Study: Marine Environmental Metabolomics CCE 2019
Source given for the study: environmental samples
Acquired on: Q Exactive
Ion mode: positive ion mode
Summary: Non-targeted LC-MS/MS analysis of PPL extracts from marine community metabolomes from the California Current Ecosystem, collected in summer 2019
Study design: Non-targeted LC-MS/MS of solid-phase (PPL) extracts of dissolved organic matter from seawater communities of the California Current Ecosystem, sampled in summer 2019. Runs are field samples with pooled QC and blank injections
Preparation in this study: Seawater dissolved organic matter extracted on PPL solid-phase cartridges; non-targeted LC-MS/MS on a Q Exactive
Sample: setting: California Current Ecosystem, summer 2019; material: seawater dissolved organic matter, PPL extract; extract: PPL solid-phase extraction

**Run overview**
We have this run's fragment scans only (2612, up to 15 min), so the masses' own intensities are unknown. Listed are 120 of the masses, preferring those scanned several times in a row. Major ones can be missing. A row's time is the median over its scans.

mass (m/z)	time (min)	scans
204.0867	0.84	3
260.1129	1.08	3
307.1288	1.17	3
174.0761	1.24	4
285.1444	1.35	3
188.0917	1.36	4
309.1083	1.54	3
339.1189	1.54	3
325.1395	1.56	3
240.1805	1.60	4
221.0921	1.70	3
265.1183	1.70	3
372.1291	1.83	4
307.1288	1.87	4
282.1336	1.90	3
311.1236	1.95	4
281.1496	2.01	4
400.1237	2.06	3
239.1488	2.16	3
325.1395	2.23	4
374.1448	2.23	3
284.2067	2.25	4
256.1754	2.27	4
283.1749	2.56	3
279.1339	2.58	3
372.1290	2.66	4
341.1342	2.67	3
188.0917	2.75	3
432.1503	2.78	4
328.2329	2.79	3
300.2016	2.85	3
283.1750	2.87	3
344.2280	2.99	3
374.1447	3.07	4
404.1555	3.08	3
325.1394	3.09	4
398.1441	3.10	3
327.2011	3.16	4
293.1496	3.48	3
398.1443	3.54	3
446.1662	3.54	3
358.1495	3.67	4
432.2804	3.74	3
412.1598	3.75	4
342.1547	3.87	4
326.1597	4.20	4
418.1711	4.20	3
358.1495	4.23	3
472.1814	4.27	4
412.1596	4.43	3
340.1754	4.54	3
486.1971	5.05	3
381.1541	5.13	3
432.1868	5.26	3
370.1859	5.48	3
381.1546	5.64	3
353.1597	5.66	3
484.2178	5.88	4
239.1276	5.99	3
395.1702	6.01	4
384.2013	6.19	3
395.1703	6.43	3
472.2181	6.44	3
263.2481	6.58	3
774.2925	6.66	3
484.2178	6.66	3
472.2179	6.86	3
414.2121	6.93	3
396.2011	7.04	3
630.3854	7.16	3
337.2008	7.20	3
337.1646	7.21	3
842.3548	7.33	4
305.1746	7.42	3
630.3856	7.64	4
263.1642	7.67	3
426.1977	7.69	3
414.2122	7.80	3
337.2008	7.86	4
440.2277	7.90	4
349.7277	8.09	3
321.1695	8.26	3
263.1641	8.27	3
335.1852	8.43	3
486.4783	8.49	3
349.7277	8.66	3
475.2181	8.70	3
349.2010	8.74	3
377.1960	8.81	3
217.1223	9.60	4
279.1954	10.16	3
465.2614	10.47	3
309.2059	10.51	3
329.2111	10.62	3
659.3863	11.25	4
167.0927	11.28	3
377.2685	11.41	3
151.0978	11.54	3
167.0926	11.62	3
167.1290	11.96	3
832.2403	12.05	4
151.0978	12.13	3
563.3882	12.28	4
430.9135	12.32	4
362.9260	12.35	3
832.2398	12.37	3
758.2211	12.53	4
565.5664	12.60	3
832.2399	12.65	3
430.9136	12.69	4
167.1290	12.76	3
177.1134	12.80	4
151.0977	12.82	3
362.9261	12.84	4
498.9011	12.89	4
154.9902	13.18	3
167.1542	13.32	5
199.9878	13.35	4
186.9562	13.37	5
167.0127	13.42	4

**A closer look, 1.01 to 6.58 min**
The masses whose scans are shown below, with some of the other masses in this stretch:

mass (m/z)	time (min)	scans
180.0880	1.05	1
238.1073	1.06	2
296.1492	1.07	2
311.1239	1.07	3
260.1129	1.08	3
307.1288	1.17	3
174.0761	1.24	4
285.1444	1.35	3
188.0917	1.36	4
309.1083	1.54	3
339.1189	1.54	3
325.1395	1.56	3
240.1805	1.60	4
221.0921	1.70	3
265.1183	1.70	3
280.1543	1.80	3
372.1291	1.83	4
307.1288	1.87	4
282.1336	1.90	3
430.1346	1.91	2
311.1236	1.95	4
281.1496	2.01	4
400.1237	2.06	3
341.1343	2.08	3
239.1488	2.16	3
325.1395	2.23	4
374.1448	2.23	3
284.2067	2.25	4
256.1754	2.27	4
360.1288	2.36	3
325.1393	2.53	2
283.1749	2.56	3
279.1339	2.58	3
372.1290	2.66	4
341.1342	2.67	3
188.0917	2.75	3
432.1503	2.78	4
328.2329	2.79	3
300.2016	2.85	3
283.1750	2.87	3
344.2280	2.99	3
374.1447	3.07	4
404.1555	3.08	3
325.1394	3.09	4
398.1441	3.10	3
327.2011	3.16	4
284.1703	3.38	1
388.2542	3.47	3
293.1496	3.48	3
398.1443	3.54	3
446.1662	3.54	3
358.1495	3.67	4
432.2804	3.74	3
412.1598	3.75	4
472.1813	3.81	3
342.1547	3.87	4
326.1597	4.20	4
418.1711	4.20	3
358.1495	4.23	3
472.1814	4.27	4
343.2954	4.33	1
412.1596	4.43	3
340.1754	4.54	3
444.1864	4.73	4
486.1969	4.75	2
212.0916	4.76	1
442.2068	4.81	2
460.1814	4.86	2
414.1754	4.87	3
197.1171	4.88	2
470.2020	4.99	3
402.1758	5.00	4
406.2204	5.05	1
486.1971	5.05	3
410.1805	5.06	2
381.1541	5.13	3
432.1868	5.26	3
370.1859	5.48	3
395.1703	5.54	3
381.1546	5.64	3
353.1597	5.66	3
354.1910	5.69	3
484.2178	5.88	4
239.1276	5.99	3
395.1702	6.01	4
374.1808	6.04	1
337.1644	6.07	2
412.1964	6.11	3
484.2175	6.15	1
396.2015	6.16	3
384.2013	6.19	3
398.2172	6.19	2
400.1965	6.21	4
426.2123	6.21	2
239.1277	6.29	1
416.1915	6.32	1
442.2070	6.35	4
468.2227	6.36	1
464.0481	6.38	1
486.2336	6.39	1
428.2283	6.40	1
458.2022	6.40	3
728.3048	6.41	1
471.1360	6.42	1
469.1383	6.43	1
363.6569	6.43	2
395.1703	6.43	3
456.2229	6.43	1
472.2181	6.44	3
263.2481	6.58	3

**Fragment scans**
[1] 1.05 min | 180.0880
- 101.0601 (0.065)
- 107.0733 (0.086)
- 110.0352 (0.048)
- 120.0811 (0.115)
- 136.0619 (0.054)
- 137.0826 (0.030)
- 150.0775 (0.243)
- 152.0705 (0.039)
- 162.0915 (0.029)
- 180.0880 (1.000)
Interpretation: The ion is C7H10N5O+.
Ranked candidates for C7H9N5O [M+H]+:
- 0.27 9-(methoxymethyl)purin-6-amine, COCn1cnc2c(N)ncnc21
- 0.73 something else
Annotated peaks:
- 180.0880 C7H10N5O+ (precursor)
- 152.0705 C6H8N4O+•
- 150.0775 C6H8N5+ (CH2O lost)
- 137.0826 C6H9N4+ (HNCO lost)
- 136.0619 C5H6N5+ (C2H4O lost)
- 110.0352 C4H4N3O+ (C3H6N2 lost)

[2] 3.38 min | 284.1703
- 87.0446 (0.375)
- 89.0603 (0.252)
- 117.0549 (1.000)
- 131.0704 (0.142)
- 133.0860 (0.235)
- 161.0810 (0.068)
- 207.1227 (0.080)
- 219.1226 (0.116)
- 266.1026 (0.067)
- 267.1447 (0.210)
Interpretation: C11H26NO7+; most likely C11H22O7 as [M+NH4]+. No structure assigned.
Annotated peaks:
- 267.1447 C11H23O7+ (NH3 lost)
- 219.1226 C10H19O5+
- 207.1227 C9H19O5+ (C2H7NO2 lost)
- 131.0704 C6H11O3+
- 117.0549 C5H9O3+
- 89.0603 C4H9O2+ (C7H17NO5 lost)
- 87.0446 C4H7O2+

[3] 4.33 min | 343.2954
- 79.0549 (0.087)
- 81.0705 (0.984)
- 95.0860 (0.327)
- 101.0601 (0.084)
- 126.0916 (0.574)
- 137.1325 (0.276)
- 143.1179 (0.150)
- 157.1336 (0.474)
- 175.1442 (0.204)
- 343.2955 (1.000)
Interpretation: The ion is C19H39N2O3+.
Annotated peaks:
- 343.2955 C19H39N2O3+ (precursor)
- 175.1442 C8H19N2O2+ (C11H20O lost)
- 157.1336 C8H17N2O+ (C11H22O2 lost)
- 143.1179 C7H15N2O+
- 137.1325 C10H17+
- 126.0916 C7H12NO+
- 101.0601 C5H9O2+
- 95.0860 C7H11+
- 81.0705 C6H9+
- 79.0549 C6H7+

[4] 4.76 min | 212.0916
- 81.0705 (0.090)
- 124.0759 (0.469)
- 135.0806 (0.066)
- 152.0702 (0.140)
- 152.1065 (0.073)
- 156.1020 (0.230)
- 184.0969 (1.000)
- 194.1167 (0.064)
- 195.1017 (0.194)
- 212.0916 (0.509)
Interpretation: The ion is C10H14NO4+.
Annotated peaks:
- 212.0916 C10H14NO4+ (precursor)
- 184.0969 C9H14NO3+ (CO lost)
- 156.1020 C8H14NO2+ (C2O2 lost)
- 152.0702 C8H10NO2+ (C2H4O2 lost)
- 135.0806 C9H11O+ (CH3NO3 lost)
- 124.0759 C7H10NO+ (C3H4O3 lost)
- 81.0705 C6H9+ (C4H5NO4 lost)

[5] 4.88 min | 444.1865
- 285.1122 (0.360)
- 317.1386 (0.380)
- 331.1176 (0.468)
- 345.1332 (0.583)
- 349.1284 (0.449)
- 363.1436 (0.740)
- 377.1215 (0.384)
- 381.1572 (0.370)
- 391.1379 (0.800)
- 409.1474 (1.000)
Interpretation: C20H30NO10+; most likely C20H26O10 as [M+NH4]+. No structure assigned.

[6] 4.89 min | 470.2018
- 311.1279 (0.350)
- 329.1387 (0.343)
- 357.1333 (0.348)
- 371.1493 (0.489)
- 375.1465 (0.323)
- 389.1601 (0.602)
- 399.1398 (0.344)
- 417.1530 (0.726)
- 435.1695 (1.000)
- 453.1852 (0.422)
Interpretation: C22H32NO10+; most likely C22H28O10 as [M+NH4]+. No structure assigned.

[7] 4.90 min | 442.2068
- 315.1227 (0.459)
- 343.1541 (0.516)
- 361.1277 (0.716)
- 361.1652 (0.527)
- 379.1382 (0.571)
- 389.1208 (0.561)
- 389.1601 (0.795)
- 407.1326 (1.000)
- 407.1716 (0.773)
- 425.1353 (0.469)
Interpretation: C21H32NO9+; most likely C21H28O9 as [M+NH4]+. No structure assigned.

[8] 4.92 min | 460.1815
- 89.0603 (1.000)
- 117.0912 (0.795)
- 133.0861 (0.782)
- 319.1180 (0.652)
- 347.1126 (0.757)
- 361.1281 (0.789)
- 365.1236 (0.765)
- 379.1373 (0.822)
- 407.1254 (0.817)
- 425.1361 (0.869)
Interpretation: Ion formula probably C20H30NO11+.
Annotated peaks:
- 365.1236 C18H21O8+
- 319.1180 C17H19O6+
- 117.0912 C6H13O2+
- 89.0603 C4H9O2+

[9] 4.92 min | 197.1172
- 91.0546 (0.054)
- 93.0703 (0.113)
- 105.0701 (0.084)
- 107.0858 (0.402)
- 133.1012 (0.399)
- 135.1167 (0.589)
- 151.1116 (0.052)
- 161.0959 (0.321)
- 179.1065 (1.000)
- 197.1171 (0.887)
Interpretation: [M+H]+ of C11H16O3; probably Loliolide, CC1(C)CC(O)CC2(C)OC(=O)C=C12 or a near isomer.
Ranked candidates for C11H16O3 [M+H]+:
- 0.50 Loliolide, CC1(C)CC(O)CC2(C)OC(=O)C=C12
- 0.50 something else
Annotated peaks:
- 197.1171 C11H17O3+ (precursor)
- 179.1065 C11H15O2+ (H2O lost)
- 161.0959 C11H13O+ (2 H2O lost)
- 151.1116 C10H15O+ (CH2O2 lost)
- 135.1167 C10H15+ (CH2O3 lost)
- 107.0858 C8H11+ (C3H6O3 lost)
- 105.0701 C8H9+ (C3H8O3 lost)
- 93.0703 C7H9+ (C4H8O3 lost)
- 91.0546 C7H7+ (C4H10O3 lost)

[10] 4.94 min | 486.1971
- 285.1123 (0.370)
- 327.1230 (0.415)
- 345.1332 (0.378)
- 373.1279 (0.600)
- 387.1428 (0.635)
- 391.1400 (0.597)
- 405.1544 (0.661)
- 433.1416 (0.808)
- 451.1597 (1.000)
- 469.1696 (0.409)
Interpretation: The ion is C22H32NO11+.

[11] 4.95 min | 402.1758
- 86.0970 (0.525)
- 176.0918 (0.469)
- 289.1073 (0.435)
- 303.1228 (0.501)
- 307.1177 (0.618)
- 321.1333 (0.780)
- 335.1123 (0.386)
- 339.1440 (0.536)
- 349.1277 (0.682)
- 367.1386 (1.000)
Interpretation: The ion is C18H28NO9+.
Annotated peaks:
- 339.1440 C17H23O7+ (CH5NO2 lost)
- 321.1333 C17H21O6+
- 307.1177 C16H19O6+
- 303.1228 C17H19O5+
- 289.1073 C16H17O5+
- 176.0918 C7H14NO4+

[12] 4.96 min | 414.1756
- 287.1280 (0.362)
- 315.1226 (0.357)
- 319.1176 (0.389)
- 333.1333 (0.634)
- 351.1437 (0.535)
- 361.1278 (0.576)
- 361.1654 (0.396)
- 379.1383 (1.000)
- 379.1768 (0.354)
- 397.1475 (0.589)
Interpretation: C19H28NO9+; most likely C19H24O9 as [M+NH4]+. No structure assigned.

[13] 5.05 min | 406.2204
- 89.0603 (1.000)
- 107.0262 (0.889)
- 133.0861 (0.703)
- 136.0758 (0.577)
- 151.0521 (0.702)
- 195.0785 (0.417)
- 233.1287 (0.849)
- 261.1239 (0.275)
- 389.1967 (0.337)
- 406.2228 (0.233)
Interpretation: The ion is C16H37ClNO8+.
Annotated peaks:
- 406.2228 C16H37ClNO8+ (precursor)
- 195.0785 C8H16ClO3+
- 151.0521 C6H12ClO2+
- 107.0262 C4H8ClO+
- 89.0603 C4H9O2+

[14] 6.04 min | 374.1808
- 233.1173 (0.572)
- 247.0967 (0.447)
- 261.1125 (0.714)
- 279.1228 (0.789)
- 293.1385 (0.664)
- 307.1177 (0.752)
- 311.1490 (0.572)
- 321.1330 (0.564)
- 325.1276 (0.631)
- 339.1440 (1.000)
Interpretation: C17H28NO8+; most likely C17H24O8 as [M+NH4]+. No structure assigned.
Annotated peaks:
- 339.1440 C17H23O7+ (H2O + NH3 lost)
- 311.1490 C16H23O6+ (CH5NO2 lost)
- 307.1177 C16H19O6+
- 293.1385 C16H21O5+
- 279.1228 C15H19O5+
- 261.1125 C15H17O4+
- 247.0967 C14H15O4+
- 233.1173 C14H17O3+

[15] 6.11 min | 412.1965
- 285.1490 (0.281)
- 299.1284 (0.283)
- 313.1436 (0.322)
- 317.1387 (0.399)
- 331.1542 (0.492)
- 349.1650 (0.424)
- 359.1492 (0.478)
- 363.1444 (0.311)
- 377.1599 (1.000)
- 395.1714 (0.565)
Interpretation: C20H30NO8+; most likely C20H26O8 as [M+NH4]+. No structure assigned.
Annotated peaks:
- 395.1714 C20H27O8+ (NH3 lost)
- 377.1599 C20H25O7+ (H2O + NH3 lost)
- 363.1444 C19H23O7+
- 359.1492 C20H23O6+ (2 H2O + NH3 lost)
- 349.1650 C19H25O6+ (CH5NO2 lost)
- 331.1542 C19H23O5+
- 317.1387 C18H21O5+
- 313.1436 C19H21O4+
- 299.1284 C18H19O4+
- 285.1490 C18H21O3+

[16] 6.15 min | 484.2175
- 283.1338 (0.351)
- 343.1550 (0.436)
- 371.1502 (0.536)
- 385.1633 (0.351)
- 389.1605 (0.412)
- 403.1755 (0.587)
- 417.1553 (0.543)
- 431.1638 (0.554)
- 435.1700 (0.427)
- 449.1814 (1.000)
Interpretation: C23H34NO10+; most likely C23H30O10 as [M+NH4]+. No structure assigned.
Annotated peaks:
- 449.1814 C23H29O9+ (H2O + NH3 lost)
- 417.1553 C22H25O8+
- 403.1755 C22H27O7+
- 389.1605 C21H25O7+
- 371.1502 C21H23O6+
- 343.1550 C20H23O5+

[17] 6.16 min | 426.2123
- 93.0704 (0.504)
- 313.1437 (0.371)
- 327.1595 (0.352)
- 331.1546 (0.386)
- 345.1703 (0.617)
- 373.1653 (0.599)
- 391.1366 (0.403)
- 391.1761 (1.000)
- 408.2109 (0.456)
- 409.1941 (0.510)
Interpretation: The ion is C21H32NO8+.
Annotated peaks:
- 391.1761 C21H27O7+ (H2O + NH3 lost)
- 373.1653 C21H25O6+ (2 H2O + NH3 lost)
- 345.1703 C20H25O5+
- 331.1546 C19H23O5+
- 327.1595 C20H23O4+
- 313.1437 C19H21O4+
- 93.0704 C7H9+

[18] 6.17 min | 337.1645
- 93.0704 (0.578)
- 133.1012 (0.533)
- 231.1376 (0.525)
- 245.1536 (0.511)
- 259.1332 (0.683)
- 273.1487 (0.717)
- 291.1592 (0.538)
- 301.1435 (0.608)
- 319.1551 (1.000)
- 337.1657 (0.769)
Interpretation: C18H25O6+; most likely C18H24O6 as [M+H]+. No structure assigned.
Annotated peaks:
- 337.1657 C18H25O6+ (precursor)
- 319.1551 C18H23O5+ (H2O lost)
- 301.1435 C18H21O4+ (2 H2O lost)
- 291.1592 C17H23O4+ (CH2O2 lost)
- 273.1487 C17H21O3+ (CH2O2 + H2O lost)
- 259.1332 C16H19O3+ (C2H6O3 lost)
- 245.1536 C16H21O2+ (C2H4O4 lost)
- 93.0704 C7H9+

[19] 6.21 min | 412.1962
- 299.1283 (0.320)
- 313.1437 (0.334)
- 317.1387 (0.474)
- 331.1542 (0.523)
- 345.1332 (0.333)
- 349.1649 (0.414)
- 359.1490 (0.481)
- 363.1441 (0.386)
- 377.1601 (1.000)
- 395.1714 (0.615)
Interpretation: C20H30NO8+; most likely C20H26O8 as [M+NH4]+. No structure assigned.
Annotated peaks:
- 395.1714 C20H27O8+ (NH3 lost)
- 377.1601 C20H25O7+ (H2O + NH3 lost)
- 363.1441 C19H23O7+
- 359.1490 C20H23O6+ (2 H2O + NH3 lost)
- 349.1649 C19H25O6+ (CH5NO2 lost)
- 331.1542 C19H23O5+
- 317.1387 C18H21O5+
- 313.1437 C19H21O4+
- 299.1283 C18H19O4+

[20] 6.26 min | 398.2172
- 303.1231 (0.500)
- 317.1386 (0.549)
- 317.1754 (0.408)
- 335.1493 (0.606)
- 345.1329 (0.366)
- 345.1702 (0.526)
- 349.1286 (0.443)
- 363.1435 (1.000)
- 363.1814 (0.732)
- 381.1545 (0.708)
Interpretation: C20H32NO7+; most likely C20H28O7 as [M+NH4]+. No structure assigned.
Annotated peaks:
- 363.1814 C20H27O6+ (H2O + NH3 lost)
- 345.1702 C20H25O5+ (2 H2O + NH3 lost)
- 335.1493 C18H23O6+
- 317.1754 C19H25O4+
- 317.1386 C18H21O5+
- 303.1231 C17H19O5+

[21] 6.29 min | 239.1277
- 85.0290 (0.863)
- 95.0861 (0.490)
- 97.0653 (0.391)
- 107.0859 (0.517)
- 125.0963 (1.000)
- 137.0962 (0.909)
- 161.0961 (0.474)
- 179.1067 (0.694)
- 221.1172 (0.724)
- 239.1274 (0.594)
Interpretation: C13H19O4+; most likely C13H18O4 as [M+H]+. No structure assigned.
Annotated peaks:
- 239.1274 C13H19O4+ (precursor)
- 221.1172 C13H17O3+ (H2O lost)
- 179.1067 C11H15O2+ (C2H4O2 lost)
- 161.0961 C11H13O+ (C2H6O3 lost)
- 137.0962 C9H13O+ (C4H6O3 lost)
- 125.0963 C8H13O+ (C5H6O3 lost)
- 107.0859 C8H11+ (C5H8O4 lost)
- 97.0653 C6H9O+ (C7H10O3 lost)
- 95.0861 C7H11+ (C6H8O4 lost)
- 85.0290 C4H5O2+ (C9H14O2 lost)

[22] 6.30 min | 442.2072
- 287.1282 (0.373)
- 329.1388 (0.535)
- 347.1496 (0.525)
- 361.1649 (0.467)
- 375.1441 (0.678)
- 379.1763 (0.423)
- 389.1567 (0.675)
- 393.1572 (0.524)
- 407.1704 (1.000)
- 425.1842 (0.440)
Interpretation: C21H32NO9+; most likely C21H28O9 as [M+NH4]+. No structure assigned.
Annotated peaks:
- 407.1704 C21H27O8+ (H2O + NH3 lost)
- 379.1763 C20H27O7+ (CH5NO2 lost)
- 375.1441 C20H23O7+
- 361.1649 C20H25O6+
- 347.1496 C19H23O6+
- 329.1388 C19H21O5+

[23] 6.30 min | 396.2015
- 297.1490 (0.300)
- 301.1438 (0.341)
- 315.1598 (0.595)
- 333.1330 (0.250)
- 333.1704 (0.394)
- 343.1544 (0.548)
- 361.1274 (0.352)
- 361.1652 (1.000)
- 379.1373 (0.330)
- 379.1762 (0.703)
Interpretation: C20H30NO7+; most likely C20H26O7 as [M+NH4]+. No structure assigned.
Annotated peaks:
- 379.1762 C20H27O7+ (NH3 lost)
- 361.1652 C20H25O6+ (H2O + NH3 lost)
- 343.1544 C20H23O5+ (2 H2O + NH3 lost)
- 333.1704 C19H25O5+ (CH5NO2 lost)
- 315.1598 C19H23O4+
- 301.1438 C18H21O4+
- 297.1490 C19H21O3+

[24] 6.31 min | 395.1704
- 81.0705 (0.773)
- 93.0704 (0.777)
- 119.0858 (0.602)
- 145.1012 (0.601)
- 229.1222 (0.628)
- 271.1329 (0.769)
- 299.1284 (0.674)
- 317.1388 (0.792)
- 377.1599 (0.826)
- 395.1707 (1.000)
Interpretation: The ion is C20H27O8+.
Annotated peaks:
- 395.1707 C20H27O8+ (precursor)
- 377.1599 C20H25O7+ (H2O lost)
- 317.1388 C18H21O5+ (C2H6O3 lost)
- 299.1284 C18H19O4+
- 271.1329 C17H19O3+ (C3H8O5 lost)
- 229.1222 C15H17O2+ (C5H10O6 lost)
- 119.0858 C9H11+
- 93.0704 C7H9+
- 81.0705 C6H9+

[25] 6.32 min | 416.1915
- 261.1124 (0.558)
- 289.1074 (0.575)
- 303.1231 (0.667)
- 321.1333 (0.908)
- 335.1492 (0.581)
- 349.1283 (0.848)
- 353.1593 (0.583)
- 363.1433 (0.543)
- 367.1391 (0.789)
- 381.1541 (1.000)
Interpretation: C19H30NO9+; most likely C19H26O9 as [M+NH4]+. No structure assigned.
Annotated peaks:
- 367.1391 C18H23O8+
- 349.1283 C18H21O7+
- 335.1492 C18H23O6+
- 303.1231 C17H19O5+
- 289.1074 C16H17O5+

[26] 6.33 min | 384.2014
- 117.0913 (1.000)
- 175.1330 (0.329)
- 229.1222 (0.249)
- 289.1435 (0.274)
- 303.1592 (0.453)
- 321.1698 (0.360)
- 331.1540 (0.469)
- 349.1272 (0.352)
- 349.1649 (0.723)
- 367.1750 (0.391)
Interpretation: C19H30NO7+; most likely C19H26O7 as [M+NH4]+. No structure assigned.
Annotated peaks:
- 349.1649 C19H25O6+ (H2O + NH3 lost)
- 321.1698 C18H25O5+ (CH5NO2 lost)
- 303.1592 C18H23O4+
- 289.1435 C17H21O4+
- 175.1330 C9H19O3+
- 117.0913 C6H13O2+

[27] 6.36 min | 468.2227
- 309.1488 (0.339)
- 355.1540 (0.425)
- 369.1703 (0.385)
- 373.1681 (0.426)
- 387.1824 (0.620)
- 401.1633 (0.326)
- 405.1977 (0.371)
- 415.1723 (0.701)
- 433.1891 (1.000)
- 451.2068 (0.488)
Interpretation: C23H34NO9+; most likely C23H30O9 as [M+NH4]+. No structure assigned.

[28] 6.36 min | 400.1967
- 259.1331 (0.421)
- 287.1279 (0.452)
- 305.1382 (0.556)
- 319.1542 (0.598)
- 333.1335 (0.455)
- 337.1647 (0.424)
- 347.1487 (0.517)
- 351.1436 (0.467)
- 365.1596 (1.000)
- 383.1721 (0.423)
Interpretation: C19H30NO8+; most likely C19H26O8 as [M+NH4]+. No structure assigned.
Annotated peaks:
- 383.1721 C19H27O8+ (NH3 lost)
- 365.1596 C19H25O7+ (H2O + NH3 lost)
- 337.1647 C18H25O6+ (CH5NO2 lost)
- 333.1335 C18H21O6+
- 319.1542 C18H23O5+
- 287.1279 C17H19O4+
- 259.1331 C16H19O3+

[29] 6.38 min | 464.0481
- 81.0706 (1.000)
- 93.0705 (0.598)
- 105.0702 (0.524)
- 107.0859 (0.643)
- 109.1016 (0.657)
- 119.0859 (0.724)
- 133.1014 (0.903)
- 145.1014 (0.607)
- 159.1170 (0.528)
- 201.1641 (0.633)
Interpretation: Low-mass fragments fit 159.1170 C12H15+, 119.0859 C9H11+, 109.1016 C8H13+, 107.0859 C8H11+, 105.0702 C8H9+, 93.0705 C7H9+, 81.0706 C6H9+. No confident formula. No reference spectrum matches.

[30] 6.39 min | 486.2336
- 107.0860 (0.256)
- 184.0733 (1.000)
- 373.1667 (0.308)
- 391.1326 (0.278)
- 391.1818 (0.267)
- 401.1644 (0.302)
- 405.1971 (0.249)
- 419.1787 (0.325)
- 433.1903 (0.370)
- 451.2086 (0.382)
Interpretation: Low-mass fragments fit 107.0860 C8H11+. No confident formula. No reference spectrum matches.

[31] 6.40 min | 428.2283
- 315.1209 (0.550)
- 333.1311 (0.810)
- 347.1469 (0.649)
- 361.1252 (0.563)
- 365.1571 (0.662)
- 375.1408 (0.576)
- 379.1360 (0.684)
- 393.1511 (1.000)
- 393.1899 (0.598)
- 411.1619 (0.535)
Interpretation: Ion formula probably C21H34NO8+. A better scan would help confirm this.

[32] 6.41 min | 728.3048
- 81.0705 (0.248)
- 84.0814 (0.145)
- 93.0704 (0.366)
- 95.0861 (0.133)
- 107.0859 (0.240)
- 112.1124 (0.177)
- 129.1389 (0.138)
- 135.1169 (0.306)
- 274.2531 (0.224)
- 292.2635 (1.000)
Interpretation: Low-mass fragments fit 135.1169 C10H15+, 129.1389 C7H17N2+, 112.1124 C7H14N+, 107.0859 C8H11+, 95.0861 C7H11+, 93.0704 C7H9+, 84.0814 C5H10N+, 81.0705 C6H9+. No confident formula. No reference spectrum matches.

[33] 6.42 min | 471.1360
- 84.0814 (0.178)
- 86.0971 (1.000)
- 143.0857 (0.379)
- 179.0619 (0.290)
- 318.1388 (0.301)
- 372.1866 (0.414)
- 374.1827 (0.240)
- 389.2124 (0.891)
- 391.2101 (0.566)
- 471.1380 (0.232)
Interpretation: Low-mass fragments fit 143.0857 C11H11+, 86.0971 C5H12N+, 84.0814 C5H10N+. No confident formula. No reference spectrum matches.

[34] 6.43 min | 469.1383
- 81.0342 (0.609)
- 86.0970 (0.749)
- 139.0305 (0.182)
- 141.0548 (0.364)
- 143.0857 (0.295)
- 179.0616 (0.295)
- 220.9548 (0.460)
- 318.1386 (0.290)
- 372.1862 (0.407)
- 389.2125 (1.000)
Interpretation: Low-mass fragments fit 143.0857 C11H11+, 141.0548 C7H9O3+, 86.0970 C5H12N+, 81.0342 C5H5O+. No confident formula. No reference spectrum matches.

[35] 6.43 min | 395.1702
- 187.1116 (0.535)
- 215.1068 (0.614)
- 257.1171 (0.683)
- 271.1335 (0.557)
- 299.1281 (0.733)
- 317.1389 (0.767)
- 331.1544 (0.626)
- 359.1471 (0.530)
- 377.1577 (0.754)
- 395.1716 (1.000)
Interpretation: C20H27O8+; most likely C20H26O8 as [M+H]+. No structure assigned.
Annotated peaks:
- 395.1716 C20H27O8+ (precursor)
- 331.1544 C19H23O5+ (CH2O2 + H2O lost)
- 317.1389 C18H21O5+ (C2H6O3 lost)
- 299.1281 C18H19O4+
- 271.1335 C17H19O3+ (C3H8O5 lost)
- 257.1171 C16H17O3+ (C4H10O5 lost)
- 215.1068 C14H15O2+ (C6H12O6 lost)
- 187.1116 C13H15O+

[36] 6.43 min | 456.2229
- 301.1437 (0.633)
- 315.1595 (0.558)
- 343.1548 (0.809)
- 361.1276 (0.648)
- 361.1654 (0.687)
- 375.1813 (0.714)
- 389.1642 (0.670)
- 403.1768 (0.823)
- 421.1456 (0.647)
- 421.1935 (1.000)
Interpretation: C22H34NO9+; most likely C22H30O9 as [M+NH4]+. No structure assigned.

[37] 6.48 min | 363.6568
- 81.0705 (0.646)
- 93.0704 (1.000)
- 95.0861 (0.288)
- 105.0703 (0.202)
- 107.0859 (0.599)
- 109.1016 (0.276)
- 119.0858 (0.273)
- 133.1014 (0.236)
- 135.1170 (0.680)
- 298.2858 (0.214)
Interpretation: Low-mass fragments fit 135.1170 C10H15+, 119.0858 C9H11+, 109.1016 C8H13+, 107.0859 C8H11+, 105.0703 C8H9+, 95.0861 C7H11+, 93.0704 C7H9+, 81.0705 C6H9+. No confident formula. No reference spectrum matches.

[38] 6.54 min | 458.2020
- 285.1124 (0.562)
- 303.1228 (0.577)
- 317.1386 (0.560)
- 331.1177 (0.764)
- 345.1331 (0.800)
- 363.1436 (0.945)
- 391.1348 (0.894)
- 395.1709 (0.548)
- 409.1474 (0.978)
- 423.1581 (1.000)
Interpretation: C21H32NO10+; most likely C21H28O10 as [M+NH4]+. No structure assigned.

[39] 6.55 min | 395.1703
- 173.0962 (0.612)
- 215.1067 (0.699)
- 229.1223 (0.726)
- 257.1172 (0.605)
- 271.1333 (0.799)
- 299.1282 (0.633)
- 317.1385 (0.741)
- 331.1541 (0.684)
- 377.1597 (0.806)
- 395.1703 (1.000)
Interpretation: C20H27O8+; most likely C20H26O8 as [M+H]+. No structure assigned.
Annotated peaks:
- 395.1703 C20H27O8+ (precursor)
- 377.1597 C20H25O7+ (H2O lost)
- 331.1541 C19H23O5+ (CH2O2 + H2O lost)
- 317.1385 C18H21O5+ (C2H6O3 lost)
- 299.1282 C18H19O4+
- 271.1333 C17H19O3+ (C3H8O5 lost)
- 257.1172 C16H17O3+ (C4H10O5 lost)
- 229.1223 C15H17O2+ (C5H10O6 lost)
- 215.1067 C14H15O2+ (C6H12O6 lost)
- 173.0962 C12H13O+

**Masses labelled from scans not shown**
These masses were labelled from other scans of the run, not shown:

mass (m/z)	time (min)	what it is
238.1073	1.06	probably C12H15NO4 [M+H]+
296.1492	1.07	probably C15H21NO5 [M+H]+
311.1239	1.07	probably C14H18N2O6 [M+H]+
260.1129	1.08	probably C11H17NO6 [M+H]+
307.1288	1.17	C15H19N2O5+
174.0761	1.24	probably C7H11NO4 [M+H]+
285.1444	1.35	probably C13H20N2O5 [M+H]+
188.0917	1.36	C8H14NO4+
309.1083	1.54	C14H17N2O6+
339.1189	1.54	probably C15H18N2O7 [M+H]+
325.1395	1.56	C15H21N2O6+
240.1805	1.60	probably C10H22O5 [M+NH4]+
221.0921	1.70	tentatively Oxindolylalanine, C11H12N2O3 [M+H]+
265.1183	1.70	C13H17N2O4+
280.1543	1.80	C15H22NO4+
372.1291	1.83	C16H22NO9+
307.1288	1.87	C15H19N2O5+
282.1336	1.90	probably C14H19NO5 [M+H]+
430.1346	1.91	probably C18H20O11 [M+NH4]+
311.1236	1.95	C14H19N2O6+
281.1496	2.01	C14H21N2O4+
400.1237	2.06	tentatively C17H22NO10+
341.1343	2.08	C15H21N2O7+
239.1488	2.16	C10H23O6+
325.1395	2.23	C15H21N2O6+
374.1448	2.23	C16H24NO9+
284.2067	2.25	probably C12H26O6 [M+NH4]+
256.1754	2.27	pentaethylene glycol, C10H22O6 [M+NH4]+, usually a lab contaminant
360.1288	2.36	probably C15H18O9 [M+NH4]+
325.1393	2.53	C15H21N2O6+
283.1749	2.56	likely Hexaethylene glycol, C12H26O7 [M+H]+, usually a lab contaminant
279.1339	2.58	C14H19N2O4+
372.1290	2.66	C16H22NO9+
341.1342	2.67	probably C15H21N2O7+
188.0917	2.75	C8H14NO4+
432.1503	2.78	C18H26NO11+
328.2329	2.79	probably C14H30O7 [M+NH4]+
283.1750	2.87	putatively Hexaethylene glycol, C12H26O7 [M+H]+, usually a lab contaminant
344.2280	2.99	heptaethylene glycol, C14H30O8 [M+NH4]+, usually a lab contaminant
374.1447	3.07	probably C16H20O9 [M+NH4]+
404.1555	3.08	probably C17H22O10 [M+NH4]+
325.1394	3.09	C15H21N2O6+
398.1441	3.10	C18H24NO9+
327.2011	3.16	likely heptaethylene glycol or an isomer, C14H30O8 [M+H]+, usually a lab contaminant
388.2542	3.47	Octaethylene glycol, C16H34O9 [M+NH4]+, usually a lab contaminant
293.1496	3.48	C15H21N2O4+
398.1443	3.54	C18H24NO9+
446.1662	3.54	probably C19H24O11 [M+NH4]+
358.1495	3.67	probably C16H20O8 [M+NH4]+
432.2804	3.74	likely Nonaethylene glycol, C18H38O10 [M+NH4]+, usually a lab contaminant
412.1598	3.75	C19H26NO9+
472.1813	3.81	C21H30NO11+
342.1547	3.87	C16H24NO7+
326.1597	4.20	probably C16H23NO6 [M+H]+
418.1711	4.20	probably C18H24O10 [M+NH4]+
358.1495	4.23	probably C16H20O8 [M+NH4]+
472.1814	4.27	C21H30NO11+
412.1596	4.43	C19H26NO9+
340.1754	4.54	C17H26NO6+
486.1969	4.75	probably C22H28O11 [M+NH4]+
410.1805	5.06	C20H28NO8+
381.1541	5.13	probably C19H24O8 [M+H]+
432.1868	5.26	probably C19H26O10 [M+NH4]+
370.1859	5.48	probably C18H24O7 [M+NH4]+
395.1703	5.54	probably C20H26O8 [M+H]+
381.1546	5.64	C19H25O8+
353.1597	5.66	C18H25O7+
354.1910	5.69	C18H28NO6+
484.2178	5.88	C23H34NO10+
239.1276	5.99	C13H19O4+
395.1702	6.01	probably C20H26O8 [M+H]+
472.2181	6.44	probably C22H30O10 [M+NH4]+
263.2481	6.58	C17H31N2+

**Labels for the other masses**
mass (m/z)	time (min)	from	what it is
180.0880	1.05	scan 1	C7H10N5O+
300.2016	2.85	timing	probably [M+NH4]+ of the molecule that gives 283.1750 (putatively Hexaethylene glycol), usually a lab contaminant
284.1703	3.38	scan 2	probably C11H22O7 [M+NH4]+
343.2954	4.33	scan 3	C19H39N2O3+
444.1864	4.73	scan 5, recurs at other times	probably C20H26O10 [M+NH4]+ (perhaps background, or a peak's tail)
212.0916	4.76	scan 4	C10H14NO4+
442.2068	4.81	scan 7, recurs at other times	probably C21H28O9 [M+NH4]+ (perhaps background, or a peak's tail)
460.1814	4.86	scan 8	tentatively C20H30NO11+
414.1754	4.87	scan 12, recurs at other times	probably C19H24O9 [M+NH4]+ (perhaps background, or a peak's tail)
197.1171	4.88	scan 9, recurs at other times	likely Loliolide or an isomer, C11H16O3 [M+H]+ (perhaps background, or a peak's tail)
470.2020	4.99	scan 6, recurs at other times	probably C22H28O10 [M+NH4]+ (perhaps background, or a peak's tail)
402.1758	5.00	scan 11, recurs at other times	C18H28NO9+ (perhaps background, or a peak's tail)
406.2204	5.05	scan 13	C16H37ClNO8+
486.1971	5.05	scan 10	probably C22H32NO11+
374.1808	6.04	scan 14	probably C17H24O8 [M+NH4]+
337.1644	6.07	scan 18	probably C18H24O6 [M+H]+
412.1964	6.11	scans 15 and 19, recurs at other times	probably C20H26O8 [M+NH4]+ (perhaps background, or a peak's tail)
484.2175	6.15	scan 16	probably C23H30O10 [M+NH4]+
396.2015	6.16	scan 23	probably C20H26O7 [M+NH4]+
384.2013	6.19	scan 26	probably C19H26O7 [M+NH4]+
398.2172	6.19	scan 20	probably C20H28O7 [M+NH4]+
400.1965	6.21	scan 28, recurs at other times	probably C19H26O8 [M+NH4]+ (perhaps background, or a peak's tail)
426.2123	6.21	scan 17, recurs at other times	C21H32NO8+ (perhaps background, or a peak's tail)
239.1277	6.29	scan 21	probably C13H18O4 [M+H]+
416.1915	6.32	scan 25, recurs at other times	probably C19H26O9 [M+NH4]+ (perhaps background, or a peak's tail)
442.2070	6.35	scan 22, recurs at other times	probably C21H28O9 [M+NH4]+ (perhaps background, or a peak's tail)
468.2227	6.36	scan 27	probably C23H30O9 [M+NH4]+
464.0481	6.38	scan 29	unlabelled
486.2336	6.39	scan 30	unlabelled
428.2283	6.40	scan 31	tentatively C21H34NO8+
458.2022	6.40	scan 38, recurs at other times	probably C21H28O10 [M+NH4]+ (perhaps background, or a peak's tail)
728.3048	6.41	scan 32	unlabelled
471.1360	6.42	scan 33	unlabelled
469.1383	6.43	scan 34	unlabelled
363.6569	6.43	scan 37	unlabelled
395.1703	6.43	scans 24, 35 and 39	probably C20H26O8 [M+H]+
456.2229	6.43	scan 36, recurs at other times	probably C22H30O9 [M+NH4]+ (perhaps background, or a peak's tail)

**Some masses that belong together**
- At 2.87 min, 2 masses probably come from one molecule, putatively Hexaethylene glycol (C12H26O7), usually a lab contaminant: 283.1750 [M+H]+ and 300.2016 [M+NH4]+.